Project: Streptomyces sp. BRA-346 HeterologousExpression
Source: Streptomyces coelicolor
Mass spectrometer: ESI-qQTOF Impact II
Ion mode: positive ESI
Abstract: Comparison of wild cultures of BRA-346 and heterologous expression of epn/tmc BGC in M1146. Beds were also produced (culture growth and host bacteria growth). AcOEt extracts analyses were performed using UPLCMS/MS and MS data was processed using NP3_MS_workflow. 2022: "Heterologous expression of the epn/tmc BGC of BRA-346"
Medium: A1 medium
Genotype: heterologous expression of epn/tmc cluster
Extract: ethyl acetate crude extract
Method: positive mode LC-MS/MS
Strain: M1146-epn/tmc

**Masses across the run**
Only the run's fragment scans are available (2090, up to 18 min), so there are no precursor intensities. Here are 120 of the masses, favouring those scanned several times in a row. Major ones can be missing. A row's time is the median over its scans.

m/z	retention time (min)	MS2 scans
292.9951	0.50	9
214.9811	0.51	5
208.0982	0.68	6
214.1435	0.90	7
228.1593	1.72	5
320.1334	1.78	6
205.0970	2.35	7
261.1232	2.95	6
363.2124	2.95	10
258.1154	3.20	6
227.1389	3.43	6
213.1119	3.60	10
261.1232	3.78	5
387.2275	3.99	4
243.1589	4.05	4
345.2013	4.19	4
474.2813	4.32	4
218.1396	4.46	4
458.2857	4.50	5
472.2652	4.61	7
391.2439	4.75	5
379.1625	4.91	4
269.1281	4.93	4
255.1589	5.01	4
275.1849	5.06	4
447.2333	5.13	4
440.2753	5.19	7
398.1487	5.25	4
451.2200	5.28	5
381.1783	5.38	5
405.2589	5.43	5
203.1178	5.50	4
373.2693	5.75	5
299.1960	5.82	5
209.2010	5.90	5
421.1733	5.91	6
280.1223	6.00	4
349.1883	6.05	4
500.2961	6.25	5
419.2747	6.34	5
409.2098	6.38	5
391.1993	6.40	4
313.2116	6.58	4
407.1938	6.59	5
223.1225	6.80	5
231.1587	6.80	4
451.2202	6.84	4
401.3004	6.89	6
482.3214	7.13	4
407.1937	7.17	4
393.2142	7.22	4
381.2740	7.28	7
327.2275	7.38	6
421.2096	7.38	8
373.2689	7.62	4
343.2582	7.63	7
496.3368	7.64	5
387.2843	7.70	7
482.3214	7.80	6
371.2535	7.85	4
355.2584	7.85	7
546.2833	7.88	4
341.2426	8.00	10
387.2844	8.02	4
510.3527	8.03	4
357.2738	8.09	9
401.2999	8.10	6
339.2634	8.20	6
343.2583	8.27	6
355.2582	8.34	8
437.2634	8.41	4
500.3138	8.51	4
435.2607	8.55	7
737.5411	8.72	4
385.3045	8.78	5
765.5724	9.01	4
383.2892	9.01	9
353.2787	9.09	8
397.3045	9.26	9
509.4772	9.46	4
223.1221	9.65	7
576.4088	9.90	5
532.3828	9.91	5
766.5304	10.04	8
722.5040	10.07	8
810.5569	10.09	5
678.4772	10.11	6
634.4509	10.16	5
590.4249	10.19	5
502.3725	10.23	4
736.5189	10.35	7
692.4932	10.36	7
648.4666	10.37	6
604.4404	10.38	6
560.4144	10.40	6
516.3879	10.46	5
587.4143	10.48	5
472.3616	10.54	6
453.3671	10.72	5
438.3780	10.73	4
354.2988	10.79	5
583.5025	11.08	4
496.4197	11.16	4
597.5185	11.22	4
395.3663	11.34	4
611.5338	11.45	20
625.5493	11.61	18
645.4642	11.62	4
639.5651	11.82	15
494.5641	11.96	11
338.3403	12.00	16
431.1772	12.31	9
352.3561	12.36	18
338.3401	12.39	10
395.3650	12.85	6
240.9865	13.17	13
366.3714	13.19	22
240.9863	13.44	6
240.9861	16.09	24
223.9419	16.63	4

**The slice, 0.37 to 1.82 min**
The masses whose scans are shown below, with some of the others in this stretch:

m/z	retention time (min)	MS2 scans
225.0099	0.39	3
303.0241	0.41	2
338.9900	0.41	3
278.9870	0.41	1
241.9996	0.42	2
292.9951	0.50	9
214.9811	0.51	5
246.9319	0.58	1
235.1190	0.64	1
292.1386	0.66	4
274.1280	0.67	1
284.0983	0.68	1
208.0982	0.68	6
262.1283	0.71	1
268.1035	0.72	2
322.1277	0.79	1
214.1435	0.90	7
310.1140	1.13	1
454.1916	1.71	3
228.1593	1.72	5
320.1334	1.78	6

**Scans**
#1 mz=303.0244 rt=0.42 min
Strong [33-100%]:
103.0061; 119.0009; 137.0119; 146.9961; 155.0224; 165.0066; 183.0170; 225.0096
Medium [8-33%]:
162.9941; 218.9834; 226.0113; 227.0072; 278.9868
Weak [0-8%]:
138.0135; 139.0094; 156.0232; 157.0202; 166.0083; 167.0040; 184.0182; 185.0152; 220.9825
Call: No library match. No confident formula.

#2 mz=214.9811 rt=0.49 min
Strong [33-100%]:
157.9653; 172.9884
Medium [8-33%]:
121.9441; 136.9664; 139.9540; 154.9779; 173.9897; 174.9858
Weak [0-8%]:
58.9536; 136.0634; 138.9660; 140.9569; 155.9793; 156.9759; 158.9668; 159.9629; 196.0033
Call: Reads as inorganic or metal-containing ion.

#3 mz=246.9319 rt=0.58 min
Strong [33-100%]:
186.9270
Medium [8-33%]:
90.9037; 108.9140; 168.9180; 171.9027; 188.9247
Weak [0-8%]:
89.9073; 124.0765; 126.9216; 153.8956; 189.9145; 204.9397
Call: Reads as inorganic or metal-containing ion.

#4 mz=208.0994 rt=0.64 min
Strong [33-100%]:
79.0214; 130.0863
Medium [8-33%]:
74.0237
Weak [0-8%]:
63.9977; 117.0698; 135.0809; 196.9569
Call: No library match. Tentative formulas, best first: C8H18NO3S+, score 0.88. The first would be C8H17NO3S as [M+H]+. If C8H18NO3S+: assigned product ions: 130.0863 C6H12NO2+, 79.0214 C2H7OS+, 74.0237 C2H4NO2+.

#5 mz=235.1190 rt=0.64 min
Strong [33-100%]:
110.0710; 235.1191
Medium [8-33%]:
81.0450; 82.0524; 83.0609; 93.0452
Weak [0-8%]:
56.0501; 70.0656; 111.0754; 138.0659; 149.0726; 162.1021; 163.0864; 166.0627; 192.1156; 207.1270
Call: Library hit: Cyclo(his-pro); C11H14N4O2; [M+H]+; O=C1NC(Cc2cnc[nH]2)C(=O)N2CCCC12.
Assigned peaks: 56.0501 C3H6N+; 70.0656 C4H8N+ pyrrolinium (proline/pyrrolidine immonium); 81.0450 C4H5N2+ from *Cc1cnc[nH]1; 83.0609 C4H7N2+ from *Cc1cnc[nH]1; 93.0452 C5H5N2+; 110.0710 C5H8N3+ histidine immonium; 138.0659 C6H8N3O+; 162.1021 C9H12N3+; 235.1191 precursor

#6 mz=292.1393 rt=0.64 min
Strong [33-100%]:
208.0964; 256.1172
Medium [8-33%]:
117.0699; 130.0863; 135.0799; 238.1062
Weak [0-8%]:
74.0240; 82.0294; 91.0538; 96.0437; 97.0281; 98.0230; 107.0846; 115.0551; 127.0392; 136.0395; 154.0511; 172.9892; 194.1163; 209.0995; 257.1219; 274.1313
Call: The ion is C12H22NO7+.
Assigned peaks: 74.0240 C2H4NO2+; 91.0538 C7H7+; 97.0281 C5H5O2+; 117.0699 C9H9+; 130.0863 C6H12NO2+; 135.0799 C9H11O+; 194.1163 C11H16NO2+; 208.0964 C11H14NO3+; 238.1062 C12H16NO4+; 256.1172 C12H18NO5+

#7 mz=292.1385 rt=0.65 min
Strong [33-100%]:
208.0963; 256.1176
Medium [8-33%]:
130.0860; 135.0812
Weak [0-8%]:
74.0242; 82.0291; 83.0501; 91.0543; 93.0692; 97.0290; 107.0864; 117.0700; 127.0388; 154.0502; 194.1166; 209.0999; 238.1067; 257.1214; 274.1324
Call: The ion is C12H22NO7+.
Assigned peaks: 74.0242 C2H4NO2+; 82.0291 C4H4NO+; 97.0290 C5H5O2+; 130.0860 C6H12NO2+; 135.0812 C9H11O+; 194.1166 C11H16NO2+; 208.0963 C11H14NO3+; 238.1067 C12H16NO4+; 256.1176 C12H18NO5+

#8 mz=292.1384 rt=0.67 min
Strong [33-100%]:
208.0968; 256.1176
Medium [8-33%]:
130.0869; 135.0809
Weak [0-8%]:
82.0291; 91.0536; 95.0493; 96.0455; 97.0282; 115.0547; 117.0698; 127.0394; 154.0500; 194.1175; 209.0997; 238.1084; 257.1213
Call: The ion is C12H22NO7+.
Assigned peaks: 82.0291 C4H4NO+; 97.0282 C5H5O2+; 117.0698 C9H9+; 130.0869 C6H12NO2+; 135.0809 C9H11O+; 208.0968 C11H14NO3+; 238.1084 C12H16NO4+; 256.1176 C12H18NO5+

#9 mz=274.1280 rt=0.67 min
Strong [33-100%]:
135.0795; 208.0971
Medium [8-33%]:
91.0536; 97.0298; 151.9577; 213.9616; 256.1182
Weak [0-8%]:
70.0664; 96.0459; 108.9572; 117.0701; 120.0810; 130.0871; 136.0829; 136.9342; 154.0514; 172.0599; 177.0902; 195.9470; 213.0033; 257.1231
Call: Ion formula probably C12H20NO6+. Another ion of the same compound would help confirm this.
Assigned peaks: 70.0664 C4H8N+; 91.0536 C7H7+; 97.0298 C5H5O2+; 117.0701 C9H9+; 120.0810 C8H10N+; 130.0871 C6H12NO2+; 135.0795 C9H11O+; 172.0599 C7H10NO4+; 177.0902 C11H13O2+; 208.0971 C11H14NO3+; 256.1182 C12H18NO5+

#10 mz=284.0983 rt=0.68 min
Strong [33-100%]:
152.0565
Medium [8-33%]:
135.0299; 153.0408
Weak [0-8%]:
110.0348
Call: Tentatively Guanosine, Nc1nc2c(ncn2C2OC(CO)C(O)C2O)c(=O)[nH]1 or a related isomer (C10H13N5O5, [M+H]+). Likely class: Purine nucleosides.
Structure candidates for C10H13N5O5 [M+H]+, most likely first: Guanosine, Nc1nc2c(ncn2C2OC(CO)C(O)C2O)c(=O)[nH]1 (0.13); Crotonoside, Nc1nc(O)nc2c1ncn2C1OC(CO)C(O)C1O (0.05); none of these (0.82)
Assigned peaks: 110.0348 C4H4N3O+; 152.0565 C5H6N5O+; 153.0408 C5H5N4O2+

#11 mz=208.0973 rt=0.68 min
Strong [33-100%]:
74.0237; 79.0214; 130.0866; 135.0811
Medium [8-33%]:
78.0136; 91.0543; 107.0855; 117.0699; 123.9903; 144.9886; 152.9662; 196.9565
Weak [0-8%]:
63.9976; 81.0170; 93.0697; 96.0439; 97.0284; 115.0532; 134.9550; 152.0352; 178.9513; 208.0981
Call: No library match. No confident formula. Fragments with one fitting formula: 117.0699 C9H9+, 107.0855 C8H11+, 91.0543 C7H7+, 74.0237 C2H4NO2+.

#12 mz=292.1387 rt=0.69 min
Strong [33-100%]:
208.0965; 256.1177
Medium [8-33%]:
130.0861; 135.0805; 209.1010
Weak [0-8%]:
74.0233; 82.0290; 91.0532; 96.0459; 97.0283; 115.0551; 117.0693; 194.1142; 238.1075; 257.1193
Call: The ion is C12H22NO7+.
Assigned peaks: 82.0290 C4H4NO+; 97.0283 C5H5O2+; 117.0693 C9H9+; 130.0861 C6H12NO2+; 135.0805 C9H11O+; 208.0965 C11H14NO3+; 238.1075 C12H16NO4+; 256.1177 C12H18NO5+

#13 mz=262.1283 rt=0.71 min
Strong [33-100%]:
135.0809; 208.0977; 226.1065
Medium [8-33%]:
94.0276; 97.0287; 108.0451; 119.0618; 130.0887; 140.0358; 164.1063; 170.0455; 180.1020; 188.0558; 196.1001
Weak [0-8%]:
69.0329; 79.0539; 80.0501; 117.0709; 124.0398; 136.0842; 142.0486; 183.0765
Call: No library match. Tentative formulas, best first: C11H20NO6+, score 0.67. The first would be C11H19NO6 as [M+H]+. If C11H20NO6+: fragments: 226.1065 C11H16NO4+, 208.0977 C11H14NO3+, 188.0558 C7H10NO5+, 180.1020 C10H14NO2+, 164.1063 C10H14NO+, 142.0486 C6H8NO3+, 135.0809 C9H11O+, 124.0398 C6H6NO2+, 117.0709 C9H9+, 108.0451 C6H6NO+, 97.0287 C5H5O2+, 94.0276 C5H4NO+, 80.0501 C5H6N+, 79.0539 C6H7+, 69.0329 C4H5O+. Neutral losses: 2 H2O to 226.1065, 3 H2O to 208.0977.

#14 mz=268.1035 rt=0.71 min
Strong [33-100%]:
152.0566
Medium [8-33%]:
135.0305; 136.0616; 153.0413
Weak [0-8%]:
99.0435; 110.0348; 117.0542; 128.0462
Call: 2'-Deoxyguanosine, C10H13N5O4, [M+H]+, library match (level 2). SMILES Nc1nc2c(ncn2C2CC(O)C(CO)O2)c(=O)[nH]1. Belongs to Purine nucleosides.
Assigned peaks: 99.0435 C5H7O2+; 110.0348 C4H4N3O+; 117.0542 C5H9O3+ from *C1CC(O)C(CO)O1; 128.0462 C4H6N3O2+; 135.0305 C5H3N4O+; 152.0566 C5H6N5O+ protonated guanine; 153.0413 C5H5N4O2+

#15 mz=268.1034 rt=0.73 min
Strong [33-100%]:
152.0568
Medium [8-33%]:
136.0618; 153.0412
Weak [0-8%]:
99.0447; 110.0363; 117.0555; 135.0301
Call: Putatively 2'-Deoxyguanosine (C10H13N5O4, [M+H]+): Nc1nc2c(ncn2C2CC(O)C(CO)O2)c(=O)[nH]1. (Purine nucleosides).
Assigned peaks: 99.0447 C5H7O2+; 117.0555 C5H9O3+ from *C1CC(O)C(CO)O1; 135.0301 C5H3N4O+; 152.0568 C5H6N5O+ protonated guanine; 153.0412 C5H5N4O2+

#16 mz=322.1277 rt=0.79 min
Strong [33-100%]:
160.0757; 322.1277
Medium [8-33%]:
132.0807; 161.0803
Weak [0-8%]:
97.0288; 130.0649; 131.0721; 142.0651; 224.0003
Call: Likely formula C16H19NO6 ([M+H]+, ion C16H20NO6+).
Assigned peaks: 97.0288 C5H5O2+; 130.0649 C9H8N+; 132.0807 C9H10N+; 160.0757 C10H10NO+; 322.1277 precursor

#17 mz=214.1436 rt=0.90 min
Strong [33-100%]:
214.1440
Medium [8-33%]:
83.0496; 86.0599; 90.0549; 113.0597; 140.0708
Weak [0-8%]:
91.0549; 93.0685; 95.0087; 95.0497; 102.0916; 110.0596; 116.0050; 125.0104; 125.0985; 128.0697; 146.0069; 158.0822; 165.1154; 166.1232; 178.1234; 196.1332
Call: The ion is C11H20NO3+.
Assigned peaks: 83.0496 C5H7O+; 86.0599 C4H8NO+; 90.0549 C3H8NO2+; 91.0549 C7H7+; 93.0685 C7H9+; 95.0497 C6H7O+; 102.0916 C5H12NO+; 110.0596 C6H8NO+; 113.0597 C6H9O2+; 128.0697 C6H10NO2+; 140.0708 C7H10NO2+; 158.0822 C7H12NO3+; 166.1232 C10H16NO+; 178.1234 C11H16NO+; 196.1332 C11H18NO2+; 214.1440 precursor

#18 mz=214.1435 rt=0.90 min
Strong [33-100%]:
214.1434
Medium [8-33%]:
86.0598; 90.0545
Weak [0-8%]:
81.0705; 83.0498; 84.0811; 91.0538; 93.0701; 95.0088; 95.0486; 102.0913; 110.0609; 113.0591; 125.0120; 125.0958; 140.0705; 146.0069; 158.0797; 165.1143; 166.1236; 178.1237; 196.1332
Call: The ion is C11H20NO3+.
Assigned peaks: 81.0705 C6H9+; 83.0498 C5H7O+; 84.0811 C5H10N+; 86.0598 C4H8NO+; 90.0545 C3H8NO2+; 91.0538 C7H7+; 93.0701 C7H9+; 95.0486 C6H7O+; 102.0913 C5H12NO+; 110.0609 C6H8NO+; 113.0591 C6H9O2+; 125.0958 C8H13O+; 140.0705 C7H10NO2+; 158.0797 C7H12NO3+; 166.1236 C10H16NO+; 178.1237 C11H16NO+; 196.1332 C11H18NO2+; 214.1434 precursor

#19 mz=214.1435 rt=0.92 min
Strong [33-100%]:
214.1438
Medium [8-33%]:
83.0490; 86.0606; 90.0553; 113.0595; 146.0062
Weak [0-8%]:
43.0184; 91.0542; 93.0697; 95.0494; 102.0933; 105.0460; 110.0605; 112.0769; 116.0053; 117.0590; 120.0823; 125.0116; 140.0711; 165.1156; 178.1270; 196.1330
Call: The ion is C11H20NO3+.
Assigned peaks: 43.0184 C2H3O+; 83.0490 C5H7O+; 86.0606 C4H8NO+; 90.0553 C3H8NO2+; 91.0542 C7H7+; 93.0697 C7H9+; 95.0494 C6H7O+; 110.0605 C6H8NO+; 112.0769 C6H10NO+; 113.0595 C6H9O2+; 140.0711 C7H10NO2+; 196.1330 C11H18NO2+; 214.1438 precursor

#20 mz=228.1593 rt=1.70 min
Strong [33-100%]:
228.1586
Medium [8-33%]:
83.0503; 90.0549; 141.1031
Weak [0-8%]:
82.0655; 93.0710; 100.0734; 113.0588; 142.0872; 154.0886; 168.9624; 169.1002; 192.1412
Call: The ion is C12H22NO3+.
Assigned peaks: 82.0655 C5H8N+; 83.0503 C5H7O+; 90.0549 C3H8NO2+; 93.0710 C7H9+; 113.0588 C6H9O2+; 142.0872 C7H12NO2+; 228.1586 precursor

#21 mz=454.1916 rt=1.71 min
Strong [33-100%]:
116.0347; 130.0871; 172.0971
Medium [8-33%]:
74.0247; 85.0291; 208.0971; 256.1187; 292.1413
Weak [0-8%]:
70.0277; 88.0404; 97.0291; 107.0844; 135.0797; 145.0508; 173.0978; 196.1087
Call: Ion formula probably C18H32NO12+.
Assigned peaks: 70.0277 C3H4NO+; 74.0247 C2H4NO2+; 85.0291 C4H5O2+; 88.0404 C3H6NO2+; 97.0291 C5H5O2+; 107.0844 C8H11+; 116.0347 C4H6NO3+; 130.0871 C6H12NO2+; 135.0797 C9H11O+; 145.0508 C6H9O4+; 172.0971 C8H14NO3+; 208.0971 C11H14NO3+; 256.1187 C12H18NO5+; 292.1413 C12H22NO7+

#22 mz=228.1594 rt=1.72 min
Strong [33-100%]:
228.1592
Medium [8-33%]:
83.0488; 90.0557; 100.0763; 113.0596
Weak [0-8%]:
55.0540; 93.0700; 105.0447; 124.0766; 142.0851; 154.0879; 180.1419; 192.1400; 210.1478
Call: The ion is C12H22NO3+.
Assigned peaks: 55.0540 C4H7+; 83.0488 C5H7O+; 90.0557 C3H8NO2+; 93.0700 C7H9+; 100.0763 C5H10NO+; 113.0596 C6H9O2+; 124.0766 C7H10NO+; 142.0851 C7H12NO2+; 210.1478 C12H20NO2+; 228.1592 precursor

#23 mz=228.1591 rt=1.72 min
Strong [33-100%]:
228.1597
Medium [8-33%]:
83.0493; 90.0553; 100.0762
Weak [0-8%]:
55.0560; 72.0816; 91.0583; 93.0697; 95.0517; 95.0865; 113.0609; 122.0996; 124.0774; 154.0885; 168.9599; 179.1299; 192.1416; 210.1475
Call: The ion is C12H22NO3+.
Assigned peaks: 72.0816 C4H10N+; 83.0493 C5H7O+; 90.0553 C3H8NO2+; 93.0697 C7H9+; 95.0865 C7H11+; 100.0762 C5H10NO+; 113.0609 C6H9O2+; 210.1475 C12H20NO2+; 228.1597 precursor

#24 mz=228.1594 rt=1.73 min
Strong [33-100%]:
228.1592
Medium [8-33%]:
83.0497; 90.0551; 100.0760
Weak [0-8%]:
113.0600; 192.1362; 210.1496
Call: Likely formula C12H21NO3 ([M+H]+, ion C12H22NO3+).
Assigned peaks: 83.0497 C5H7O+; 90.0551 C3H8NO2+; 100.0760 C5H10NO+; 113.0600 C6H9O2+; 192.1362 C12H18NO+; 210.1496 C12H20NO2+; 228.1592 precursor

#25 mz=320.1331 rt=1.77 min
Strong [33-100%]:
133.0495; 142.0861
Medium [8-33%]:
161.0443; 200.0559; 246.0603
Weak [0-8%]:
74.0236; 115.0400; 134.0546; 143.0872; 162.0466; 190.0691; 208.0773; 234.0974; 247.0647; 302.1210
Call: Ion formula probably C13H22NO8+.
Assigned peaks: 74.0236 C2H4NO2+; 115.0400 C5H7O3+; 133.0495 C5H9O4+; 142.0861 C7H12NO2+; 161.0443 C6H9O5+; 200.0559 C8H10NO5+; 234.0974 C9H16NO6+; 246.0603 C9H12NO7+; 302.1210 C13H20NO7+

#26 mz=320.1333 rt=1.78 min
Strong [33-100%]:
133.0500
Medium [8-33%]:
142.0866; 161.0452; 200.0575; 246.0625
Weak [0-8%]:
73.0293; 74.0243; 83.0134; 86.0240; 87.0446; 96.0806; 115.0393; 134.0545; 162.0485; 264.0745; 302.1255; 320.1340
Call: Ion formula probably C13H22NO8+.
Assigned peaks: 74.0243 C2H4NO2+; 115.0393 C5H7O3+; 133.0500 C5H9O4+; 142.0866 C7H12NO2+; 161.0452 C6H9O5+; 246.0625 C9H12NO7+; 302.1255 C13H20NO7+; 320.1340 precursor

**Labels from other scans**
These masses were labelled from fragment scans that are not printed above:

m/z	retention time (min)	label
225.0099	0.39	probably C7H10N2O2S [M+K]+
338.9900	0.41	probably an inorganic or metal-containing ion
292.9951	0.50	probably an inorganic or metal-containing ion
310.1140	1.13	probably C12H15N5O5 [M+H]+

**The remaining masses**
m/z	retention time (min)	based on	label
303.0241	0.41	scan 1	unknown
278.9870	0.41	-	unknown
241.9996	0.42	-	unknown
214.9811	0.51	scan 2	probably an inorganic or metal-containing ion
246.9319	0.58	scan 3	probably an inorganic or metal-containing ion
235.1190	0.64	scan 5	putatively Cyclo(his-pro), C11H14N4O2 [M+H]+
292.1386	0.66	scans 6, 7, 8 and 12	C12H22NO7+
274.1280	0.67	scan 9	tentatively C12H20NO6+
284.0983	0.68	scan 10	tentatively Guanosine or an isomer, C10H13N5O5 [M+H]+
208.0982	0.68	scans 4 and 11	unknown
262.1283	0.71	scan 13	unknown
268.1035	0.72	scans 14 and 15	putatively 2'-Deoxyguanosine, C10H13N5O4 [M+H]+
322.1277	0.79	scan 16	probably C16H19NO6 [M+H]+
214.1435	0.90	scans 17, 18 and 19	C11H20NO3+
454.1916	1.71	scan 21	tentatively C18H32NO12+
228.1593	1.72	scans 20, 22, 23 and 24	probably C12H21NO3 [M+H]+
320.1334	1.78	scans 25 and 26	tentatively C13H22NO8+